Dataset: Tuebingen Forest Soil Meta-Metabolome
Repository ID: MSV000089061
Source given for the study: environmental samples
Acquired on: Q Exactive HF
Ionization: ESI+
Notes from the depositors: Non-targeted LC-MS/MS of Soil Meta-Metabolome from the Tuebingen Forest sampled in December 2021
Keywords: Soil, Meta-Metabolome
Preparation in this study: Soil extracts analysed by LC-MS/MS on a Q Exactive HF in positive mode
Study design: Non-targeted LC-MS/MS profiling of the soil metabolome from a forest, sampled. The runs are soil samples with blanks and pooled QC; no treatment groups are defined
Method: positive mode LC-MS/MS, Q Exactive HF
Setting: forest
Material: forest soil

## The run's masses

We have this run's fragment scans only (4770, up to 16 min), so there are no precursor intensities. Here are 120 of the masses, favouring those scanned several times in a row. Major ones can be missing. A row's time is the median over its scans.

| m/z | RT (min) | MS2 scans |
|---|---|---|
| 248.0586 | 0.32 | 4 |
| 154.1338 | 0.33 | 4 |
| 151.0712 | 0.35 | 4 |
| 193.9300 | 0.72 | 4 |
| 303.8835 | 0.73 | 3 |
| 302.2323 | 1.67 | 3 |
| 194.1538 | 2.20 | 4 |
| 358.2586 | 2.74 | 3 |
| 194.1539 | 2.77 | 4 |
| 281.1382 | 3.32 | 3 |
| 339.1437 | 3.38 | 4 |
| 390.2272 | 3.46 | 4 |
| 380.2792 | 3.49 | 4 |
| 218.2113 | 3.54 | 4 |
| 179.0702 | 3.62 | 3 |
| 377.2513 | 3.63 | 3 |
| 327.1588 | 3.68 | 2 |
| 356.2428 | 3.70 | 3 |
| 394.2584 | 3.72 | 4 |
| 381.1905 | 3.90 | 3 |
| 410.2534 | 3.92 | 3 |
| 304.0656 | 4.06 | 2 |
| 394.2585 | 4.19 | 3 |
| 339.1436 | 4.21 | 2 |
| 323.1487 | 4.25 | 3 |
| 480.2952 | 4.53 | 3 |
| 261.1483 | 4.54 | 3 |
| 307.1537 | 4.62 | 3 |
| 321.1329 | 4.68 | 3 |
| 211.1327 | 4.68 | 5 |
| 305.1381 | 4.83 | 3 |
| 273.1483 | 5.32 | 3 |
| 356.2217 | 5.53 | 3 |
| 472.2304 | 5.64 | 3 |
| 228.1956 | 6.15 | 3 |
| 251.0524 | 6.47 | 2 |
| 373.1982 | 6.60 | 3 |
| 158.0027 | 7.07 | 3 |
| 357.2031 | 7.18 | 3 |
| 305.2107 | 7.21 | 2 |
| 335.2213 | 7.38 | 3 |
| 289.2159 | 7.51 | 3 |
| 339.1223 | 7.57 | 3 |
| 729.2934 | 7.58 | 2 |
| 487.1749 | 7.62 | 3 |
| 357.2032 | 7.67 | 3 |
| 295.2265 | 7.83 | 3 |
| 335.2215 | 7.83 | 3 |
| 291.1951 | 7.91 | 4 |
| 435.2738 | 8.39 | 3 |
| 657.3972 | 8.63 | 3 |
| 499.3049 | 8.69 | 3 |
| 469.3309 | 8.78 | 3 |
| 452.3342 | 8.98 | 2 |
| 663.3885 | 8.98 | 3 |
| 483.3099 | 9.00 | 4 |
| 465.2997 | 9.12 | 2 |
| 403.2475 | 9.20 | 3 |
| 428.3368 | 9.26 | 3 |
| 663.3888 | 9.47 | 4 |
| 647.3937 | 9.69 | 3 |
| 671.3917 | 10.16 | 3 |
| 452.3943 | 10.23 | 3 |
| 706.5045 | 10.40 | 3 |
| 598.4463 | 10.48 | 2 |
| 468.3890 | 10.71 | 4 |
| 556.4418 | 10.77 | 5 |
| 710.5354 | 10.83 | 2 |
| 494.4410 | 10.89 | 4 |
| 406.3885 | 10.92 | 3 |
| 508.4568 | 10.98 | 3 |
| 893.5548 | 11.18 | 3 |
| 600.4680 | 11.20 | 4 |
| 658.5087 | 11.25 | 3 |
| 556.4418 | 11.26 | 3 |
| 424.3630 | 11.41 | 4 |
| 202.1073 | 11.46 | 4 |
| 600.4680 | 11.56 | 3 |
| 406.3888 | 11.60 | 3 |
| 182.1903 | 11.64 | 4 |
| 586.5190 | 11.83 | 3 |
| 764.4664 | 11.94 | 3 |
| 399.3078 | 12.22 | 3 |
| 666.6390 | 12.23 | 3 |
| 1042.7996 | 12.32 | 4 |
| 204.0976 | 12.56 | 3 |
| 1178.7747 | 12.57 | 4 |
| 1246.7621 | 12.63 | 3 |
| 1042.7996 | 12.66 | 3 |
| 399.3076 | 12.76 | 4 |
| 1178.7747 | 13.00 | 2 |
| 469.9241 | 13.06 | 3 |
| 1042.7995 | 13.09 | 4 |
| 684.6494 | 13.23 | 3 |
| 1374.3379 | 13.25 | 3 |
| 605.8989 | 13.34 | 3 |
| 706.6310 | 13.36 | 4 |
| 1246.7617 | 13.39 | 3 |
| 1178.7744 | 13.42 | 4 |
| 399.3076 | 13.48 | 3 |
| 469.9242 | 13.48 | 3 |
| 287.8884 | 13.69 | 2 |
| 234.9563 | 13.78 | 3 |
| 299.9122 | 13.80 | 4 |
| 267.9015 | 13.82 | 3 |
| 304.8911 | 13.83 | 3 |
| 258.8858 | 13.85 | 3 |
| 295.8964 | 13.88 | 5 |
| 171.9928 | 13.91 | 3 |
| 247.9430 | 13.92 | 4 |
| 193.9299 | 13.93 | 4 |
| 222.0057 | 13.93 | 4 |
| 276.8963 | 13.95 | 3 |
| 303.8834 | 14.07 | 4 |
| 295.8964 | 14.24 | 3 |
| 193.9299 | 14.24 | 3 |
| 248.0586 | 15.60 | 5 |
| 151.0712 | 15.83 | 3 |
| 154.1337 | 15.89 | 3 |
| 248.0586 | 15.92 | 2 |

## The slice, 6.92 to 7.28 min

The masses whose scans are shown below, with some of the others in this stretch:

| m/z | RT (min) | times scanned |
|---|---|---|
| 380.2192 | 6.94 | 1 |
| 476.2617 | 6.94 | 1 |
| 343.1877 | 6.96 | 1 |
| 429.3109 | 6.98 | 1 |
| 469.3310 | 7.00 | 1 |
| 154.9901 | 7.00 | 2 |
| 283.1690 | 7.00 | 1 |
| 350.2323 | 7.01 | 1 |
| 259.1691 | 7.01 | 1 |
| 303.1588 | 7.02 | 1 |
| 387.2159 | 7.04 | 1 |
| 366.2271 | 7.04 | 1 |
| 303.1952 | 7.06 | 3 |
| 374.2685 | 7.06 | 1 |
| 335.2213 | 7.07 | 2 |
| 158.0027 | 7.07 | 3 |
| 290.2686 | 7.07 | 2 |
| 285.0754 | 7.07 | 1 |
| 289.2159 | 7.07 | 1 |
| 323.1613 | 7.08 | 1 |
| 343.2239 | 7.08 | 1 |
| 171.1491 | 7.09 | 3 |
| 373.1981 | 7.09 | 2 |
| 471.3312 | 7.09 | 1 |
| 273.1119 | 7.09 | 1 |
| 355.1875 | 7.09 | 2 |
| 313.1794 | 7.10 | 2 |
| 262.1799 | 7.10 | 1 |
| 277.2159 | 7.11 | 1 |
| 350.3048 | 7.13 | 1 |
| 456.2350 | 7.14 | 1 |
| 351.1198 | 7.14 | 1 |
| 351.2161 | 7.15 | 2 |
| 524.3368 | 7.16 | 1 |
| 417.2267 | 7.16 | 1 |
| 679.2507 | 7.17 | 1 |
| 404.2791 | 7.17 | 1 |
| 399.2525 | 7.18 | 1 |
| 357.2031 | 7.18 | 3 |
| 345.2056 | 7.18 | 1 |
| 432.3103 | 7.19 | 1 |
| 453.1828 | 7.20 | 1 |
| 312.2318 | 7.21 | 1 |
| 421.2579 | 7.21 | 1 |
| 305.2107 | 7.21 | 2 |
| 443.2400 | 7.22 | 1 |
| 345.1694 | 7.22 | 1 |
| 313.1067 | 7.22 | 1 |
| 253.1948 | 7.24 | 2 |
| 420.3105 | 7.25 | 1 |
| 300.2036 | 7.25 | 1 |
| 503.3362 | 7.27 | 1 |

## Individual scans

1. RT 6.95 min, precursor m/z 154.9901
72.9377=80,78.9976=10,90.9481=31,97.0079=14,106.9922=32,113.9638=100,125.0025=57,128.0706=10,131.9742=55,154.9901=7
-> Likely iron adduct ion: FeC4H7N2O+. Estimated probability 0.90.

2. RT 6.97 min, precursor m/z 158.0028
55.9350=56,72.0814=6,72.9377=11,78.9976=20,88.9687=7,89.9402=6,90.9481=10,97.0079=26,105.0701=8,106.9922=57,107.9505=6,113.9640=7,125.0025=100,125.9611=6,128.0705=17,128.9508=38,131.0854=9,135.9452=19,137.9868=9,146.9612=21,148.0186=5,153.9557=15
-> Formula: undetermined. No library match.

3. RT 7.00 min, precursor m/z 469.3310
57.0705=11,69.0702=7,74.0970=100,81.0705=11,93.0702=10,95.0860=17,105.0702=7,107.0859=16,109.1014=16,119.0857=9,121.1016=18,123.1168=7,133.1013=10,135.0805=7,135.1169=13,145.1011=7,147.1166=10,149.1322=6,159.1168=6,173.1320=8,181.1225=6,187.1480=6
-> C30H45O4+; most likely C30H44O4 as [M+H]+. No structure assigned. Estimated probability 0.82. Class: Prenol lipids.

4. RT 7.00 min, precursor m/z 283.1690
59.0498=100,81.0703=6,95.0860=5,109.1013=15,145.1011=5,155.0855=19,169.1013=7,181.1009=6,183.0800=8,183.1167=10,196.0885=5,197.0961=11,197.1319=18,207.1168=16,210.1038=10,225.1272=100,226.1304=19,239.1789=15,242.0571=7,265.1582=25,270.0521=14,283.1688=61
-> The ion is C19H23O2+. Estimated probability 1.00.

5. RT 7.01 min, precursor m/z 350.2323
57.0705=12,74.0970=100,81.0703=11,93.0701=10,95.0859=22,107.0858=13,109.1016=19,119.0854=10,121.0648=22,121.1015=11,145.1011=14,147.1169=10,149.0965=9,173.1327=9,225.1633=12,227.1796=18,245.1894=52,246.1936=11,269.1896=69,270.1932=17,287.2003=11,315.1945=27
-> The ion is C20H32NO4+. Estimated probability 1.00.

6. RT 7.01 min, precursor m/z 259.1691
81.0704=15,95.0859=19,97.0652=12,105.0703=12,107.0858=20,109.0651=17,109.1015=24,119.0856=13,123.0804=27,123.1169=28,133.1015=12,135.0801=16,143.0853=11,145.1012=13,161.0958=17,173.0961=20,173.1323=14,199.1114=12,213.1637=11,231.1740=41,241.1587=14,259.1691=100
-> The ion is C17H23O2+. Estimated probability 0.99.

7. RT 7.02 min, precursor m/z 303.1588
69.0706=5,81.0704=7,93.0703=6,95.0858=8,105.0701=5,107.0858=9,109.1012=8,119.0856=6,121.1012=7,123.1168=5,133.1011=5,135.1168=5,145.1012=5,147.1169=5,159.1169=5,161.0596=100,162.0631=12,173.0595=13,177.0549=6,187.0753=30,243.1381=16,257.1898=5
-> Losses from the precursor: C2H4O2 to 243.1381. C18H23O4+; most likely C18H22O4 as [M+H]+. No structure assigned. Estimated probability 0.74.
Ranked candidates for C18H22O4 [M+H]+: COC(=O)C1(C)CCCC2(C)c3ccc(O)cc3C(=O)CC12: 10% | COC(=O)C1(C)CCCC2(C)c3cc(O)c(O)cc3C=CC12: 8% | COC(=O)C1(C)CCCC2(C)c3cc(O)ccc3C(=O)CC12 (in silico): 3% | none of these: 79%

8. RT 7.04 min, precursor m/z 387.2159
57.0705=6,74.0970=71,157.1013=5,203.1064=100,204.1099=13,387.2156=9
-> C23H31O5+; most likely C23H30O5 as [M+H]+. No structure assigned. Estimated probability 0.91.

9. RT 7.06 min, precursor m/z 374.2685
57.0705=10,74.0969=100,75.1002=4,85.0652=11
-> The ion is C23H36NO3+. Estimated probability 1.00.

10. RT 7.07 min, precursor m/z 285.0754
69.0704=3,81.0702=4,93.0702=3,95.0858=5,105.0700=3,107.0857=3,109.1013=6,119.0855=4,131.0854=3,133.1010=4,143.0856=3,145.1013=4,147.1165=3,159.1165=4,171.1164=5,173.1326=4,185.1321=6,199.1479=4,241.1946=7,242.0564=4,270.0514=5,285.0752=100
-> Tentative composition C16H13O5+. May be an in-source fragment.

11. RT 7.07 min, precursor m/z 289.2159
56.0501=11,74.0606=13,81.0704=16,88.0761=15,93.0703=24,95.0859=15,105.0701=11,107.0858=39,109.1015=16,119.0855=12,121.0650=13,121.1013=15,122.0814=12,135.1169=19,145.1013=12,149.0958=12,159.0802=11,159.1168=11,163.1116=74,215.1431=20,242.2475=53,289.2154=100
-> The ion is C19H29O2+. Estimated probability 0.99.

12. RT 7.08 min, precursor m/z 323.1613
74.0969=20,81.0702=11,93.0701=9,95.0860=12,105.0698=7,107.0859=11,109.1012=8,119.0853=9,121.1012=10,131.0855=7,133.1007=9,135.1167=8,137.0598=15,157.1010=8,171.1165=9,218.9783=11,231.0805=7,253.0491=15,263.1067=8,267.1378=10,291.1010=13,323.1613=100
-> The ion is C19H24NaO3+. Another ion of the same compound would help confirm this. Estimated probability 0.97.

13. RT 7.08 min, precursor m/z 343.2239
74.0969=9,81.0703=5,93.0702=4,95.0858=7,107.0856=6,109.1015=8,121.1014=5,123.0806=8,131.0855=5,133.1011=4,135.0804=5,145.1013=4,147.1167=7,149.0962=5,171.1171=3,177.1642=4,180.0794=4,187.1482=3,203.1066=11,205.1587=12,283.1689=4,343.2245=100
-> C20H32NaO3+; most likely C20H32O3 as [M+Na]+. No structure assigned. Another ion of the same compound would help confirm this. Estimated probability 0.82.

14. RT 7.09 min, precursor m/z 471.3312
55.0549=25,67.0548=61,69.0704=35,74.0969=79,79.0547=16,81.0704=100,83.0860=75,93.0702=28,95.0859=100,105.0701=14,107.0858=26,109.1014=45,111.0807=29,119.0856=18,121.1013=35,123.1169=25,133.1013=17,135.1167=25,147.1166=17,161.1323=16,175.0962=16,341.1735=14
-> Small ions: 109.1014 C8H13+, 95.0859 C7H11+, 83.0860 C6H11+, 81.0704 C6H9+, 74.0969 C4H12N+. Formula: undetermined. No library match.

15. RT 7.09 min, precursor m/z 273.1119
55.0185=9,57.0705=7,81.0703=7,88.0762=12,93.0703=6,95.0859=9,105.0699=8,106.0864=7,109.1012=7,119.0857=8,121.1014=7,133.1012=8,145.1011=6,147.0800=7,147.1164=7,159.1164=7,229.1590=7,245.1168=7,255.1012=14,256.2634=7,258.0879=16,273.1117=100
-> Losses from the precursor: H2O to 255.1012, CO to 245.1168. Small ions: 119.0857 C9H11+, 109.1012 C8H13+, 105.0699 C8H9+, 95.0859 C7H11+, 88.0762 C4H10NO+. Formula: undetermined. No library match.

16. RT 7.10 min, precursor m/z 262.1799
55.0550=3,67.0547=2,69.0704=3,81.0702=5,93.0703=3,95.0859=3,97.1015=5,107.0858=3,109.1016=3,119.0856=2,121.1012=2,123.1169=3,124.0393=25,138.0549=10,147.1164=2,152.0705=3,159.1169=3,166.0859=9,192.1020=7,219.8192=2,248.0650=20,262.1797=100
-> C16H24NO2+; most likely C16H23NO2 as [M+H]+. No structure assigned. Estimated probability 0.92.
Ranked candidates for C16H23NO2 [M+H]+: deoxy-PF1140, CC1CC(C)C2c3c(ccnc3O)OC(C)C2(C)C1: 19% | C=CC1(C)CC(C)CC(C)C1c1c(O)cc[nH]c1=O: 13% | Hypocrellutin B, CC1CC(C)C2c3c(cc[nH]c3=O)OC(C)(C1)C2C: 8% | CCC1CC(CC)C2C3CC(c4c(O)[nH]c(O)c43)C12: 4% | none of these: 56%

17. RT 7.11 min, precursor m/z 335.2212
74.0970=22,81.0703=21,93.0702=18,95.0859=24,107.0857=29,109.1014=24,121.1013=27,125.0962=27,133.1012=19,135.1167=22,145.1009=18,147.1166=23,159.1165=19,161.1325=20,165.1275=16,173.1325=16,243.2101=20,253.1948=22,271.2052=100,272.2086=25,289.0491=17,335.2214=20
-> C20H31O4+; most likely C20H30O4 as [M+H]+. No structure assigned. Estimated probability 0.92.
Ranked candidates for C20H30O4 [M+H]+: C=CC1(C)CC(O)C2(CCC3C(C)(C(=O)O)CCCC3(C)C2=O)C1: 13% | CC1(C(=O)O)CCCC2(C)C3CCC4CC3(CCC12)CC4C(=O)O: 6% | CC(C)C1=CC23CCC4C(C)(C(=O)O)CCCC4(C)C2CC1OO3: 5% | CC1C(=O)C23CCC4C(C)(C(=O)O)CCCC4(C)C2(O)CCC1C3: 4% | Agathic acid, C=C1CCC2C(C)(C(=O)O)CCCC2(C)C1CCC(C)=CC(=O)O: 3% | none of these: 69%

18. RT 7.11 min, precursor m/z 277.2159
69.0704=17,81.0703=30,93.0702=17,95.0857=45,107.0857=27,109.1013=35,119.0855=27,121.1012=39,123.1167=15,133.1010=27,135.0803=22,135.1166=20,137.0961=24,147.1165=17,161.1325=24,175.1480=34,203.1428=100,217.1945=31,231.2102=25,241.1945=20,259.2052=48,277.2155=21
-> The ion is C18H29O2+. Estimated probability 1.00.

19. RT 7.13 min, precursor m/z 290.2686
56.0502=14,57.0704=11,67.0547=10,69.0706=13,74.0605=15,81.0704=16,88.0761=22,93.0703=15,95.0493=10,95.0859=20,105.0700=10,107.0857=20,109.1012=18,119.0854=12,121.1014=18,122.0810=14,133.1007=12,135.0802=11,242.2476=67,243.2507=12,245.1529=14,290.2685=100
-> Tentative composition C16H36NO3+. Estimated probability 0.69.
Ranked candidates for C16H32O3 [M+NH4]+: 16-hydroxypalmitic acid, O=C(O)CCCCCCCCCCCCCCCO: 10% | hydroxyhexadecanoate, CCCCCCCCCCCCCCC(O)C(=O)O: 3% | none of these: 87%

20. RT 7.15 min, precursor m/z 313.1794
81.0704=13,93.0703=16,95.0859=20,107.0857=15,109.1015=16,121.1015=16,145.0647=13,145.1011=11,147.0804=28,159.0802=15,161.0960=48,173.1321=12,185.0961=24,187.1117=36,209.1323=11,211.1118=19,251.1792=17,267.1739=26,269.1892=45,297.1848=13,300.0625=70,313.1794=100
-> Losses from the precursor: CO2 to 269.1892, CH2O2 to 267.1739. The ion is C20H25O3+. Estimated probability 0.99.

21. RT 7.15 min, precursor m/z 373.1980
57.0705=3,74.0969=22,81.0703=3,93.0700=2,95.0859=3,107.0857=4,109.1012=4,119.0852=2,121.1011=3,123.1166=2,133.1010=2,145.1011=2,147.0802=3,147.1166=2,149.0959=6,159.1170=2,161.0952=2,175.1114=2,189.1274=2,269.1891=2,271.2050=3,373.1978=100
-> C20H30NaO5+; most likely C20H30O5 as [M+Na]+. No structure assigned. Estimated probability 0.92.

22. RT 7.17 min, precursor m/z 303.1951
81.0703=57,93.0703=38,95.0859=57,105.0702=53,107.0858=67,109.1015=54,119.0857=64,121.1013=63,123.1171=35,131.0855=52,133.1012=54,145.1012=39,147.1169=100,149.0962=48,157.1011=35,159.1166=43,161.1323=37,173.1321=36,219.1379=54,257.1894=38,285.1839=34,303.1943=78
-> The ion is C19H27O3+. Estimated probability 1.00.

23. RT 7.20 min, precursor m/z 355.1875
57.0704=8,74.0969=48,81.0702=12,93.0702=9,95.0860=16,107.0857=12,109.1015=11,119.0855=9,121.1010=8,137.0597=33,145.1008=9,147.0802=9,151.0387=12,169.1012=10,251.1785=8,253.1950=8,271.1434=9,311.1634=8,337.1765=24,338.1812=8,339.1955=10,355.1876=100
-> Losses from the precursor: H2O to 337.1765. C20H28NaO4+; most likely C20H28O4 as [M+Na]+. No structure assigned. Estimated probability 0.94.

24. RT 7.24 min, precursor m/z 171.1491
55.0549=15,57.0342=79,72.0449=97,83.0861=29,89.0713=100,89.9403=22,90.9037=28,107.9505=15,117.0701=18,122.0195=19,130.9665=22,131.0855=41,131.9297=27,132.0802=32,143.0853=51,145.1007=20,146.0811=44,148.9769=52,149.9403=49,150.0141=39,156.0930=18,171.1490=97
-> C9H19N2O+; most likely C9H18N2O as [M+H]+. No structure assigned. Some main peaks are unassigned, so the spectrum may be mixed.

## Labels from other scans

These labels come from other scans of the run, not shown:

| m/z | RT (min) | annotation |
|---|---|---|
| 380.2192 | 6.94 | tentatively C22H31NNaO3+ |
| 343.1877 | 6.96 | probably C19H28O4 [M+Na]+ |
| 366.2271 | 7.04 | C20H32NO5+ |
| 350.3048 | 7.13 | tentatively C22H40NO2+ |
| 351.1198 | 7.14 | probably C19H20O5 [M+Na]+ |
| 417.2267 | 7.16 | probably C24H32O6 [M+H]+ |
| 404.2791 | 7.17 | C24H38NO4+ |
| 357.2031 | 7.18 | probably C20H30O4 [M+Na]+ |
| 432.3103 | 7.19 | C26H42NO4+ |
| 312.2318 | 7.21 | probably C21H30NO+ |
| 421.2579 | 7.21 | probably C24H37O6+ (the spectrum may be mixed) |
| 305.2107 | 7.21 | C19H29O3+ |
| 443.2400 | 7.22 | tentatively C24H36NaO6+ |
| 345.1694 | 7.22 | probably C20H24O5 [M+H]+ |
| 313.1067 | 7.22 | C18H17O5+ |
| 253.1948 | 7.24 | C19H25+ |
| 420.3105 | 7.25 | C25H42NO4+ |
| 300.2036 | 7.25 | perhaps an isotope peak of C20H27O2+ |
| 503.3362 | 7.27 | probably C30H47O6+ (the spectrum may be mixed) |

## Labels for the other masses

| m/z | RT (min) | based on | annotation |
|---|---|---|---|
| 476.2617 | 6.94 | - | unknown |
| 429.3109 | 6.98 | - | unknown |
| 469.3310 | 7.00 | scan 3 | probably C30H44O4 [M+H]+ |
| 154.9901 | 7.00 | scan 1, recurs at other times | probably an iron adduct ion (perhaps background, or a peak's tail) |
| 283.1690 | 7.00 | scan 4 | C19H23O2+ |
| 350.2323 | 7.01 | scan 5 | C20H32NO4+ |
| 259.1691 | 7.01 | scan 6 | C17H23O2+ |
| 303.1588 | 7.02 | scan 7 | probably C18H22O4 [M+H]+ |
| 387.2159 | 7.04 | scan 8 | probably C23H30O5 [M+H]+ |
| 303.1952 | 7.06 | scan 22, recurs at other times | C19H27O3+ (perhaps background, or a peak's tail) |
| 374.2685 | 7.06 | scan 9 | C23H36NO3+ |
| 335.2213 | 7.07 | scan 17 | probably C20H30O4 [M+H]+ |
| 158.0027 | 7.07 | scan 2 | unknown |
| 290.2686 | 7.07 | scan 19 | tentatively C16H36NO3+ |
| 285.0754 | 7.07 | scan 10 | tentatively C16H13O5+ |
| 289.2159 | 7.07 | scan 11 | C19H29O2+ |
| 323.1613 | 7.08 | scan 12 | probably C19H24NaO3+ |
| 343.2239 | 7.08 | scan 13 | probably C20H32O3 [M+Na]+ |
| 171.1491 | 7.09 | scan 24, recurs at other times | probably C9H18N2O [M+H]+ (the spectrum may be mixed) (perhaps background, or a peak's tail) |
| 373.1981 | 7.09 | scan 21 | probably C20H30O5 [M+Na]+ |
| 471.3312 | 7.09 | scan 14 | unknown |
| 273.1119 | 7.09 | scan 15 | unknown |
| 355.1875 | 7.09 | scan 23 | probably C20H28O4 [M+Na]+ |
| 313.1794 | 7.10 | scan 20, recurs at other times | C20H25O3+ (perhaps background, or a peak's tail) |
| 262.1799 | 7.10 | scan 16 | probably C16H23NO2 [M+H]+ |
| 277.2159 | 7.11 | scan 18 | C18H29O2+ |
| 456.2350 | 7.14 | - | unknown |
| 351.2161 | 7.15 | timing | probably [M+H]+ of the molecule that gives 373.1981 (C20H30O5) |
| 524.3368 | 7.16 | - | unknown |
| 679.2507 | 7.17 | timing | probably [2M+Na]+ of the molecule that gives 351.1198 (C19H20O5) |
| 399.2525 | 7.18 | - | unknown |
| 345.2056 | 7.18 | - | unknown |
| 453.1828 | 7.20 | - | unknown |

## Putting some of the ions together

- At 7.09 min, 2 masses probably come from one molecule, C20H30O5: 373.1981 [M+Na]+ and 351.2161 [M+H]+.
- At 7.14 min, 2 masses probably come from one molecule, C19H20O5: 351.1198 [M+Na]+ and 679.2507 [2M+Na]+.